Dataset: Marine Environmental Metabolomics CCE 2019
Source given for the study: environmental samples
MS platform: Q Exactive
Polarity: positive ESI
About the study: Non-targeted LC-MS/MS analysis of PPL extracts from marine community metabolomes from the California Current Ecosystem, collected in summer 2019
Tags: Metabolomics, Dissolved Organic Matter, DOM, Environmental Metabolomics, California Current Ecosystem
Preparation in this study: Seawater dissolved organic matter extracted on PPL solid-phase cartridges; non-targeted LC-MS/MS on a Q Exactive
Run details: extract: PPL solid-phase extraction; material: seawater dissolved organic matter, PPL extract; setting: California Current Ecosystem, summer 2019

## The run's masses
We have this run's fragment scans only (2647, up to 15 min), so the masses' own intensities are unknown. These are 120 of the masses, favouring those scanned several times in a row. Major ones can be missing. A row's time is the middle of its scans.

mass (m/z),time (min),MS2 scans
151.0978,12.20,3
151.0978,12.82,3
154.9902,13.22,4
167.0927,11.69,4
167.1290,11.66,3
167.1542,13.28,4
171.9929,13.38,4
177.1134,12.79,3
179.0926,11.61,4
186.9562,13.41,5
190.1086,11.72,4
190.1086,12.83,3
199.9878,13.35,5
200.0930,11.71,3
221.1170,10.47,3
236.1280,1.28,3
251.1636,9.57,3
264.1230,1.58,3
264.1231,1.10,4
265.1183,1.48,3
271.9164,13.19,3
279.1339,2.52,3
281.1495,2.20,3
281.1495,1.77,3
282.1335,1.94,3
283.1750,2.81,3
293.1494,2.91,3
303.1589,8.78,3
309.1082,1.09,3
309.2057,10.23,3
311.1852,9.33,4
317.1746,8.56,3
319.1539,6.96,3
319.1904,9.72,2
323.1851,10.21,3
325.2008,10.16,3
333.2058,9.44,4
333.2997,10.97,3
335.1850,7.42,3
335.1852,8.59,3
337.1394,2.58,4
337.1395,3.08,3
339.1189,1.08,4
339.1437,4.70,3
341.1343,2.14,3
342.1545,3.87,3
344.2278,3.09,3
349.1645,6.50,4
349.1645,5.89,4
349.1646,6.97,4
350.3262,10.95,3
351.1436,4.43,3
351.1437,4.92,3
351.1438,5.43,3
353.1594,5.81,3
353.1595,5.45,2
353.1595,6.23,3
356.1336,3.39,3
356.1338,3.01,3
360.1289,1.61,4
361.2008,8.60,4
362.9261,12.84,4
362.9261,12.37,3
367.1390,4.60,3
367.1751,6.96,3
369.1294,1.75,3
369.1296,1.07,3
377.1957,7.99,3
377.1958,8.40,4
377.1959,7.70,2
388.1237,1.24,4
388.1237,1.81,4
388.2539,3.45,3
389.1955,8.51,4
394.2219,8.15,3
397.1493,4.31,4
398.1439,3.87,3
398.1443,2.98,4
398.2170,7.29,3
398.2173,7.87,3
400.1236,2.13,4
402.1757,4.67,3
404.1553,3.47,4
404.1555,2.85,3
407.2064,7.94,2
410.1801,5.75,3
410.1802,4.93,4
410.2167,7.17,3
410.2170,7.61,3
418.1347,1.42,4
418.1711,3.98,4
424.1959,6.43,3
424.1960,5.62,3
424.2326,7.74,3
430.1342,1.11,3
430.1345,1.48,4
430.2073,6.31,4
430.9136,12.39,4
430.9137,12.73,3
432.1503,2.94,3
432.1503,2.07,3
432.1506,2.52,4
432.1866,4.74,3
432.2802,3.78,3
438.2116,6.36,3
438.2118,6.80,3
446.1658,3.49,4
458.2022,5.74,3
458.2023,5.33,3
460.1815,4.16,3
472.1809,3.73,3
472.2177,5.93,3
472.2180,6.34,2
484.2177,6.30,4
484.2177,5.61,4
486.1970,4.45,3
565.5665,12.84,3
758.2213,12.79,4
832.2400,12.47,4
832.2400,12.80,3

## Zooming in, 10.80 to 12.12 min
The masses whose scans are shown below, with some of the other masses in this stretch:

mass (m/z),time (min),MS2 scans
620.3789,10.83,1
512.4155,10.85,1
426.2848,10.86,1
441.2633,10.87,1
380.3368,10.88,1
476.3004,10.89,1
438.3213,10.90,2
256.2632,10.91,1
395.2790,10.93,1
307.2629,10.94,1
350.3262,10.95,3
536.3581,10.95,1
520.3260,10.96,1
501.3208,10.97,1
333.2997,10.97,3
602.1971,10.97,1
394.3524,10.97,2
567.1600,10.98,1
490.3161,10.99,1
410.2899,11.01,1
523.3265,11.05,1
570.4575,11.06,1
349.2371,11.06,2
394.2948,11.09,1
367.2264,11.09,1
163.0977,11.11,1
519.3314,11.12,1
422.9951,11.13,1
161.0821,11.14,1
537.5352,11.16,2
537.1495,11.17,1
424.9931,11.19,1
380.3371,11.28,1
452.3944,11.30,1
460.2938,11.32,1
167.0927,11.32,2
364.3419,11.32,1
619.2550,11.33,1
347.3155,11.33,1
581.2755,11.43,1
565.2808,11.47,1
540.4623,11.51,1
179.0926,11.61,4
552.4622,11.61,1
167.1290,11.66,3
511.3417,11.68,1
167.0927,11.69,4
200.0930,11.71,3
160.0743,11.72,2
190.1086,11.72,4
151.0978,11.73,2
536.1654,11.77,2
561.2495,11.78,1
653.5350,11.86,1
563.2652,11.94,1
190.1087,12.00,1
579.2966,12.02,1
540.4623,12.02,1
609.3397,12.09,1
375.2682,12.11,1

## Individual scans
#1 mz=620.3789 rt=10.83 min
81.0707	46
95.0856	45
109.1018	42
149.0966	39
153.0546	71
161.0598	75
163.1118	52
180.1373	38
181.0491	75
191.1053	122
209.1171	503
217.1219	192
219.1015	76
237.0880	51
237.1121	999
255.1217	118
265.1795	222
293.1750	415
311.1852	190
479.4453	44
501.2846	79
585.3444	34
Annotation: Best ion formula, uncertain: C34H54NO9+. Estimated probability 0.55.
Annotated peaks:
501.2846 = C29H41O7+
293.1750 = C17H25O4+
237.1121 = C13H17O4+
219.1015 = C13H15O3+
209.1171 = C12H17O3+
181.0491 = C9H9O4+
163.1118 = C11H15O+
161.0598 = C10H9O2+
153.0546 = C8H9O3+
109.1018 = C8H13+
95.0856 = C7H11+
81.0707 = C6H9+

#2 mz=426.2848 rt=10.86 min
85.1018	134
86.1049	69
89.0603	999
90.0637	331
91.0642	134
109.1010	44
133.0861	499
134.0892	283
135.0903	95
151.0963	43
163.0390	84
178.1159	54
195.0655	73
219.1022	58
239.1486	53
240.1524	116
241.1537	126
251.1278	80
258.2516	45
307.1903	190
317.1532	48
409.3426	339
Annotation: Ion C23H40NO6+, likely [M+NH4]+ of C23H36O6; structure open. Estimated probability 0.95.
Annotated peaks:
307.1903 = C18H27O4+
251.1278 = C14H19O4+
219.1022 = C13H15O3+
195.0655 = C10H11O4+
163.0390 = C9H7O3+
151.0963 = C6H15O4+
109.1010 = C8H13+
85.1018 = C6H13+

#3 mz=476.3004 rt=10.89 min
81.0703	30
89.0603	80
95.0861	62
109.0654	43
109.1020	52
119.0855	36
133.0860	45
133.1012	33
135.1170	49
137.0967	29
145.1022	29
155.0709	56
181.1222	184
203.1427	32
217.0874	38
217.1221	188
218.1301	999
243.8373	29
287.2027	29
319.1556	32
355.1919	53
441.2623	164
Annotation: Ion C27H42NO6+, likely [M+NH4]+ of C27H38O6; structure open. Estimated probability 0.79.
Possible structures for C27H38O6 [M+NH4]+ (probability):
COc1c(C)cc(O)cc1CC=C(C)CC(=O)C=C(C)CCCC1OC(C(C)(C)O)CC1=O (0.08)
Porosuphenol B, COc1cc(O)cc(CC(C)=O)c1CC(C)C(=O)C(C)C(=O)C(C)=CC(C)=CC(C)C(C)O (0.07)
none of these (0.85)
Annotated peaks:
218.1301 = C14H18O2+•
217.1221 = C14H17O2+
181.1222 = C11H17O2+
155.0709 = C8H11O3+
135.1170 = C10H15+
109.1020 = C8H13+
109.0654 = C7H9O+
95.0861 = C7H11+

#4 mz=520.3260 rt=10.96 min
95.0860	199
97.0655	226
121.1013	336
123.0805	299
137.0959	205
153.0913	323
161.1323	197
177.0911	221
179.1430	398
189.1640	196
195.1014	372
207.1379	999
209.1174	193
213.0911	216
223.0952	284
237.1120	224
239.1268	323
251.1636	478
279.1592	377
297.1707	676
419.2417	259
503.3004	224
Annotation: Ion C29H46NO7+, likely [M+NH4]+ of C29H42O7; structure open. Estimated probability 0.80.
Annotated peaks:
503.3004 = C29H43O7+ (loss of NH3)
297.1707 = C16H25O5+
279.1592 = C16H23O4+
237.1120 = C13H17O4+
213.0911 = C14H13O2+
209.1174 = C12H17O3+
207.1379 = C13H19O2+
195.1014 = C11H15O3+
189.1640 = C14H21+
179.1430 = C12H19O+
177.0911 = C11H13O2+
161.1323 = C12H17+
153.0913 = C9H13O2+
137.0959 = C9H13O+
123.0805 = C8H11O+
121.1013 = C9H13+
97.0655 = C6H9O+
95.0860 = C7H11+

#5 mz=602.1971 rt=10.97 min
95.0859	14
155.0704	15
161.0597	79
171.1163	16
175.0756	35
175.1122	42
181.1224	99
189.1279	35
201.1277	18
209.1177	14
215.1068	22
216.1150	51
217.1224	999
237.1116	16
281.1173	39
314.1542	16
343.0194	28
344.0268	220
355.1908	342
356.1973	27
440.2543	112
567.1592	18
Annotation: Formula candidates: C28H32N3O12+ 0.10. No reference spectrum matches.

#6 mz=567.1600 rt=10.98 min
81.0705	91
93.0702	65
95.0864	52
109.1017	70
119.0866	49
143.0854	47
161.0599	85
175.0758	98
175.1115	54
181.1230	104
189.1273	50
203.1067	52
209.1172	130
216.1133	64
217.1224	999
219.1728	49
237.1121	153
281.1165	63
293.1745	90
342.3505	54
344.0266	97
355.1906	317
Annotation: Low-mass fragments fit 109.1017 C8H13+, 93.0702 C7H9+, 81.0705 C6H9+. Formula: undetermined. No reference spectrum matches.

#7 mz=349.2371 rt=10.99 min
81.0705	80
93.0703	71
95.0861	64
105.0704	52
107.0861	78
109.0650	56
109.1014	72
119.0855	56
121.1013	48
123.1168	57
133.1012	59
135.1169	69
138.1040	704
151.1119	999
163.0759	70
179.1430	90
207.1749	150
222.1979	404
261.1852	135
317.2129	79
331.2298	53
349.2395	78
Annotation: The ion is C21H33O4+. Estimated probability 1.00.
Annotated peaks:
349.2395 = C21H33O4+ precursor
317.2129 = C20H29O3+ (loss of CH4O)
261.1852 = C17H25O2+ (loss of C4H8O2)
207.1749 = C14H23O+
179.1430 = C12H19O+
163.0759 = C10H11O2+
151.1119 = C10H15O+
135.1169 = C10H15+
133.1012 = C10H13+
123.1168 = C9H15+
121.1013 = C9H13+
119.0855 = C9H11+
109.1014 = C8H13+
109.0650 = C7H9O+
107.0861 = C8H11+
105.0704 = C8H9+
95.0861 = C7H11+
93.0703 = C7H9+
81.0705 = C6H9+

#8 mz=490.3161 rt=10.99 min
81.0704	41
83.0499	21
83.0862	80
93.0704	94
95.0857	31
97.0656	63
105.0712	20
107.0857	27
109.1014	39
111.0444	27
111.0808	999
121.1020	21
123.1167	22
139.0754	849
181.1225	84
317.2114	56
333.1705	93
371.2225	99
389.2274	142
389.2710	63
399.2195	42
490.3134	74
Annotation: Ion C28H44NO6+, likely [M+NH4]+ of C28H40O6; structure open. Estimated probability 0.72.
Annotated peaks:
490.3134 = C28H44NO6+ precursor
371.2225 = C23H31O4+
333.1705 = C19H25O5+
317.2114 = C20H29O3+
181.1225 = C11H17O2+
139.0754 = C8H11O2+
111.0808 = C7H11O+
97.0656 = C6H9O+
93.0704 = C7H9+
83.0862 = C6H11+
81.0704 = C6H9+

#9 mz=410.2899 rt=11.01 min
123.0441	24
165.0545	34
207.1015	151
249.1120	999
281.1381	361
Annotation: Best ion formula, uncertain: C23H40NO5+. A better scan would help confirm this. Much of the strong signal is not assigned to this ion.

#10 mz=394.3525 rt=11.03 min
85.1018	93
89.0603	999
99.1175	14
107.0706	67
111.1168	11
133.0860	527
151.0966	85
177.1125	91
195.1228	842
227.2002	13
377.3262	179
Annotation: Ion C21H48NO5+, likely [M+NH4]+ of C21H44O5; structure open. Estimated probability 0.97.
Possible structures for C21H44O5 [M+NH4]+ (probability):
2-[2-[2-(2-tridecoxyethoxy)ethoxy]ethoxy]ethanol, CCCCCCCCCCCCCOCCOCCOCCOCCO (0.13)
2-[2-[2-(2-tridecan-7-yloxyethoxy)ethoxy]ethoxy]ethanol, CCCCCCC(CCCCCC)OCCOCCOCCOCCO (0.06)
CCCCCCCCCCCC(C)OCCOCCOCCOCCO (in silico) (0.04)
none of these (0.77)
Annotated peaks:
377.3262 = C21H45O5+ (loss of NH3)
195.1228 = C8H19O5+
151.0966 = C6H15O4+
107.0706 = C4H11O3+
85.1018 = C6H13+

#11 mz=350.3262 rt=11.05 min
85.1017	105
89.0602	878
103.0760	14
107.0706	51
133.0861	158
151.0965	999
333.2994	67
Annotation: Ion C19H44NO4+, likely [M+NH4]+ of C19H40O4; structure open. Estimated probability 0.94.
Possible structures for C19H40O4 [M+NH4]+ (probability):
2-[2-(2-tridecoxyethoxy)ethoxy]ethanol, CCCCCCCCCCCCCOCCOCCOCCO (0.50)
2-[2-(2-tridecan-2-yloxyethoxy)ethoxy]ethanol, CCCCCCCCCCCC(C)OCCOCCOCCO (0.09)
none of these (0.41)
Annotated peaks:
151.0965 = C6H15O4+
107.0706 = C4H11O3+
85.1017 = C6H13+

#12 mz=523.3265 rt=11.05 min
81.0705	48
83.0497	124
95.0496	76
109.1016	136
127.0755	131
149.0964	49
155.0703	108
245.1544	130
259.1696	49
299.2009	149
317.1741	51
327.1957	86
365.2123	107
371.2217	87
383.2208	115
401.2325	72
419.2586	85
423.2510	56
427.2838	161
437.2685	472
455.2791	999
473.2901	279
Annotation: Ion C29H47O8+, likely [M+H]+ of C29H46O8; structure open.

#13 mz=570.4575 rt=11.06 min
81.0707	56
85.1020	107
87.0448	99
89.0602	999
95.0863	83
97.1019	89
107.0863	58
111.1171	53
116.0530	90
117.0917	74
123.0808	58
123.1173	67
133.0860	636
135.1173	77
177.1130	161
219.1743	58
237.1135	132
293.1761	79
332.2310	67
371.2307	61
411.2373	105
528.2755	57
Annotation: Best ion formula, uncertain: C29H64NO9+. Estimated probability 0.57.
Annotated peaks:
293.1761 = C17H25O4+
237.1135 = C13H17O4+
219.1743 = C15H23O+
177.1130 = C8H17O4+
135.1173 = C10H15+
133.0860 = C6H13O3+
123.1173 = C9H15+
123.0808 = C8H11O+
117.0917 = C6H13O2+
111.1171 = C8H15+
107.0863 = C8H11+
97.1019 = C7H13+
95.0863 = C7H11+
89.0602 = C4H9O2+
87.0448 = C4H7O2+
85.1020 = C6H13+
81.0707 = C6H9+

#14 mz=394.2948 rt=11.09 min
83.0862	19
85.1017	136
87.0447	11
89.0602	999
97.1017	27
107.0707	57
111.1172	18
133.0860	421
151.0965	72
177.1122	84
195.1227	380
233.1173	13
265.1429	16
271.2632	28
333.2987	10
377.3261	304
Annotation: Best ion formula, uncertain: C23H40NO4+. Estimated probability 0.55.
Annotated peaks:
151.0965 = C6H15O4+
107.0707 = C4H11O3+
85.1017 = C6H13+

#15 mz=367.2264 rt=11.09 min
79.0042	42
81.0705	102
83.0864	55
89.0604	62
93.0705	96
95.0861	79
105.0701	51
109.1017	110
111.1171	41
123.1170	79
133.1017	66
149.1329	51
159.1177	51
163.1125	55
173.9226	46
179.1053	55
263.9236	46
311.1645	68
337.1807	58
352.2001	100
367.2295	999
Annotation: Best ion formula, uncertain: C24H31O3+. Estimated probability 0.81.
Annotated peaks:
367.2295 = C24H31O3+ precursor
337.1807 = C22H25O3+ (loss of C2H6)
311.1645 = C20H23O3+ (loss of C4H8)
163.1125 = C11H15O+
159.1177 = C12H15+
149.1329 = C11H17+
133.1017 = C10H13+
123.1170 = C9H15+
111.1171 = C8H15+
109.1017 = C8H13+
105.0701 = C8H9+
95.0861 = C7H11+
93.0705 = C7H9+
83.0864 = C6H11+
81.0705 = C6H9+

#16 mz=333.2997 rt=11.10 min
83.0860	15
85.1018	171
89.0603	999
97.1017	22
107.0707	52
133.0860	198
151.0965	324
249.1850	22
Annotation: Elutes with scan 11, and the two masses fit one molecule, C19H40O4, as [M+NH4]+ there and [M+H]+ here. [M+H]+ of C19H40O4; a weak lead is 2-[2-(2-tridecoxyethoxy)ethoxy]ethanol, CCCCCCCCCCCCCOCCOCCOCCO or something close to it. Estimated probability 0.53.
Annotated peaks:
151.0965 = C6H15O4+
107.0707 = C4H11O3+
85.1018 = C6H13+

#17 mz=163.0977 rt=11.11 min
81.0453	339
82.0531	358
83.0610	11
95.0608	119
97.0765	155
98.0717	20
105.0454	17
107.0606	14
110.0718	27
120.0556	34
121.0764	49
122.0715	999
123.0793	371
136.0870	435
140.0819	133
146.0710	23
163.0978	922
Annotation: The ion is C8H11N4+. Estimated probability 1.00.
Annotated peaks:
163.0978 = C8H11N4+ precursor
136.0870 = C7H10N3+ (loss of HCN)
123.0793 = C6H9N3+•
122.0715 = C6H8N3+ (loss of C2H3N)
121.0764 = C7H9N2+ (loss of CH2N2)
97.0765 = C5H9N2+ (loss of C3H2N2)
95.0608 = C5H7N2+ (loss of C3H4N2)
81.0453 = C4H5N2+ (loss of C4H6N2)

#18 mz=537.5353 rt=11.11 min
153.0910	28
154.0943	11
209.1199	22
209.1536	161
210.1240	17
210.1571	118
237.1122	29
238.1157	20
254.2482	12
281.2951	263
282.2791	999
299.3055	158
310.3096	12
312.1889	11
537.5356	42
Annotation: Likely N-[2-(hexadecanoylamino)ethyl]hexadecanamide, CCCCCCCCCCCCCCCC(=O)NCCNC(=O)CCCCCCCCCCCCCCC or a close isomer (C34H68N2O2, [M+H]+). Estimated probability 0.71.
Annotated peaks:
537.5356 = C34H69N2O2+ precursor
282.2791 = C18H36NO+
281.2951 = C18H37N2+
209.1536 = C13H21O2+

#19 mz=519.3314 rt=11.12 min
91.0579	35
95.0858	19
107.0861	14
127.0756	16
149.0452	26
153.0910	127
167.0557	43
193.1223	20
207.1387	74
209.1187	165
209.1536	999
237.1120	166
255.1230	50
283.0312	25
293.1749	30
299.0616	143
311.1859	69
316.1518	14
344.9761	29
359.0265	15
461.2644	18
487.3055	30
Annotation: Ion C30H47O7+, likely [M+H]+ of C30H46O7; structure open. A better scan would help confirm this. Estimated probability 0.78.
Annotated peaks:
311.1859 = C17H27O5+
255.1230 = C13H19O5+
237.1120 = C13H17O4+
209.1536 = C13H21O2+
209.1187 = C12H17O3+
207.1387 = C13H19O2+
167.0557 = C5H11O6+
153.0910 = C9H13O2+

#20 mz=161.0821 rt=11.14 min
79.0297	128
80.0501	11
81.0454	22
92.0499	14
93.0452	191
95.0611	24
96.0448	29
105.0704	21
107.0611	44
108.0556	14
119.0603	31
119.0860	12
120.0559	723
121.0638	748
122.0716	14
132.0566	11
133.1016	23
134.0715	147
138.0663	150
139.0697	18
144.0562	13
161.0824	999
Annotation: The ion is C8H9N4+. Estimated probability 1.00.
Annotated peaks:
161.0824 = C8H9N4+ precursor
134.0715 = C7H8N3+ (loss of HCN)
121.0638 = C6H7N3+•
120.0559 = C6H6N3+ (loss of C2H3N)
119.0603 = C7H7N2+ (loss of CH2N2)
107.0611 = C6H7N2+ (loss of C2H2N2)
93.0452 = C5H5N2+ (loss of C3H4N2)
79.0297 = C4H3N2+ (loss of C4H6N2)

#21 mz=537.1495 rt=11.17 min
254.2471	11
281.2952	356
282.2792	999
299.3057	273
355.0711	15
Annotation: Likely siloxane background ion. A better scan would help confirm this. Estimated probability 0.93.

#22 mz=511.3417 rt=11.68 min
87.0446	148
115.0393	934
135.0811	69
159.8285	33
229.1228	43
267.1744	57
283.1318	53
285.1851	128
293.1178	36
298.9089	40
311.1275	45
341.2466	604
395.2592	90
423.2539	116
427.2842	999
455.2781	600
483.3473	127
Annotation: The ion is C32H47O5+.

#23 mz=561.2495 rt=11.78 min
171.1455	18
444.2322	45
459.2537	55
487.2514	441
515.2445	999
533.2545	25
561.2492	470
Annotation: Best ion formula, uncertain: C34H33N4O4+. Estimated probability 0.66.
Annotated peaks:
561.2492 = C34H33N4O4+ precursor
515.2445 = C33H31N4O2+ (loss of CH2O2)
487.2514 = C32H31N4O+ (loss of C2H2O3)

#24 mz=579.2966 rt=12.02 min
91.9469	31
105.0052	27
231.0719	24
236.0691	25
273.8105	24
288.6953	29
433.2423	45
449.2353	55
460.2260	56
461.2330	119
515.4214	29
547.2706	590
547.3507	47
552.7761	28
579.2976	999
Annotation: Ion C35H39N4O4+, likely [M+H]+ of C35H38N4O4; structure open. Estimated probability 0.88.
Possible structures for C35H38N4O4 [M+H]+ (probability):
C=Cc1c2[nH]c(c1C)C=C1NC(=C3c4[nH]c(c(C)c4C(=O)C3C(=O)OC)C=c3[nH]c(c(C)c3CC)=C2)C(CCC=O)C1C (0.26)
C=Cc1c2[nH]c(c1C)C=C1NC(=C3c4[nH]c(c(C)c4C(=O)C3C(=O)OC)C=c3[nH]c(c(C=O)c3CC)=C2)C(CCC)C1C (0.07)
C=C1C(=O)c2c(C)c3cc4nc(cc5nc(cc6[nH]c(c1c2[nH]3)C(CCC(=O)OC)C6C)C(C)=C5COC)C(C)=C4CC (0.06)
none of these (0.61)
Annotated peaks:
579.2976 = C35H39N4O4+ precursor
547.2706 = C34H35N4O3+ (loss of CH4O)
461.2330 = C27H31N3O4+•
449.2353 = C29H29N4O+

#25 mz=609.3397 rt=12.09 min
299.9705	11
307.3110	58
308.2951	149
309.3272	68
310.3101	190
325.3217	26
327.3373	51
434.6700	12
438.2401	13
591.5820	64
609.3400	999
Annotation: The ion is C34H50NaO8+. This ion alone may not settle the call.

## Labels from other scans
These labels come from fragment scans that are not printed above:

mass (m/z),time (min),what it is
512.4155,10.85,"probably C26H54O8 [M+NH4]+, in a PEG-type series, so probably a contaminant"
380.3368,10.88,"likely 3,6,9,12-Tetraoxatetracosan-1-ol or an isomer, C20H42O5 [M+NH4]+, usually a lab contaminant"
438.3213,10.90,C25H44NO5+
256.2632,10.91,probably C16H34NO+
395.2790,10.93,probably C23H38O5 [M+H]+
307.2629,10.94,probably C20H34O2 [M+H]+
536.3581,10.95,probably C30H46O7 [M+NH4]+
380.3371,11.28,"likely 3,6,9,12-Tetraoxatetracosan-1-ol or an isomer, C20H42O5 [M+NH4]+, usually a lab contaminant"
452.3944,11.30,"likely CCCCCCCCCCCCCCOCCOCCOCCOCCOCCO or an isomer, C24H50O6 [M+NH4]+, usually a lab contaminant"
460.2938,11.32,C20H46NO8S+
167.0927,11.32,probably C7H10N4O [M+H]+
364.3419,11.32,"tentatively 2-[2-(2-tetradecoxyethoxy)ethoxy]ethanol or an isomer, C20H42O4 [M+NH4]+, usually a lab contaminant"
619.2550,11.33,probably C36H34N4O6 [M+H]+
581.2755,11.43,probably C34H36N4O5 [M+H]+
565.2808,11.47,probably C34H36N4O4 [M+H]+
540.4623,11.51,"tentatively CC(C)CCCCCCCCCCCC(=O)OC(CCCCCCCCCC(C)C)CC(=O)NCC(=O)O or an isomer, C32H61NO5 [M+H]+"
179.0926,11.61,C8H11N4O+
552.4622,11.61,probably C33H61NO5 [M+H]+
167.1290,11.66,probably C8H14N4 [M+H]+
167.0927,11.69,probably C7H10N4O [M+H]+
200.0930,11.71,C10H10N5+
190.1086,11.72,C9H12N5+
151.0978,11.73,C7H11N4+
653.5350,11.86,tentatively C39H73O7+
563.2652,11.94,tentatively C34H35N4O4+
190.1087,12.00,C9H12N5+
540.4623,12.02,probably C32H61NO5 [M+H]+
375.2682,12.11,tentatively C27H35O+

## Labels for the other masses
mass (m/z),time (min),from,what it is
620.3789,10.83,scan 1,tentatively C34H54NO9+
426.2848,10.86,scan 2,probably C23H36O6 [M+NH4]+
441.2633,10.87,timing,probably [M+H-H2O]+ of the molecule that gives 476.3004 (C27H38O6)
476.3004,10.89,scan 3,probably C27H38O6 [M+NH4]+
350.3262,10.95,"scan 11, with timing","probably [M+NH4]+ of the molecule that gives 333.2997 (tentatively 2-[2-(2-tridecoxyethoxy)ethoxy]ethanol or an isomer), usually a lab contaminant"
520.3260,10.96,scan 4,probably C29H42O7 [M+NH4]+
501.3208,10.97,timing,probably [M+H-H2O]+ of the molecule that gives 536.3581 (C30H46O7)
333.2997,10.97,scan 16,"tentatively 2-[2-(2-tridecoxyethoxy)ethoxy]ethanol or an isomer, C19H40O4 [M+H]+, usually a lab contaminant"
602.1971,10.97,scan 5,unassigned
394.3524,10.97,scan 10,probably C21H44O5 [M+NH4]+
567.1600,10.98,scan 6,unassigned
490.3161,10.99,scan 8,probably C28H40O6 [M+NH4]+
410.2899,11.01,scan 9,tentatively C23H40NO5+ (the spectrum may be mixed)
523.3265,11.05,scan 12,probably C29H46O8 [M+H]+
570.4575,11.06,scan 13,tentatively C29H64NO9+
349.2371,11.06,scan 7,C21H33O4+
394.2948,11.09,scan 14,tentatively C23H40NO4+
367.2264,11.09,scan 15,tentatively C24H31O3+
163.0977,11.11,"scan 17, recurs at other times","C8H11N4+ (perhaps background, or a peak's tail)"
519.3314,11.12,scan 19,probably C30H46O7 [M+H]+
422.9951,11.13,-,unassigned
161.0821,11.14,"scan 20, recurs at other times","C8H9N4+ (perhaps background, or a peak's tail)"
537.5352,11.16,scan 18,"likely N-[2-(hexadecanoylamino)ethyl]hexadecanamide or an isomer, C34H68N2O2 [M+H]+, usually a lab contaminant"
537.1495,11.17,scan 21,probably a siloxane background ion
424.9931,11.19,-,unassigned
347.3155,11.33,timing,"probably [M+H]+ of the molecule that gives 364.3419 (tentatively 2-[2-(2-tetradecoxyethoxy)ethoxy]ethanol or an isomer), usually a lab contaminant"
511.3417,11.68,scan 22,probably C32H47O5+
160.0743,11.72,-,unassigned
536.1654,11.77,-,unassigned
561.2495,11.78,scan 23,tentatively C34H33N4O4+
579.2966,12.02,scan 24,probably C35H38N4O4 [M+H]+
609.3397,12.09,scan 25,probably C34H50NaO8+

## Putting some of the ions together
- At 10.89 min, 2 masses probably come from one molecule, C27H38O6: 476.3004 [M+NH4]+ and 441.2633 [M+H-H2O]+.
- At 10.95 min, 2 masses probably come from one molecule, C30H46O7: 536.3581 [M+NH4]+ and 501.3208 [M+H-H2O]+.
- At 10.97 min, 2 masses probably come from one molecule, tentatively 2-[2-(2-tridecoxyethoxy)ethoxy]ethanol or an isomer (C19H40O4), usually a lab contaminant: 333.2997 [M+H]+ and 350.3262 [M+NH4]+.
- At 11.32 min, 2 masses probably come from one molecule, tentatively 2-[2-(2-tetradecoxyethoxy)ethoxy]ethanol or an isomer (C20H42O4), usually a lab contaminant: 364.3419 [M+NH4]+ and 347.3155 [M+H]+.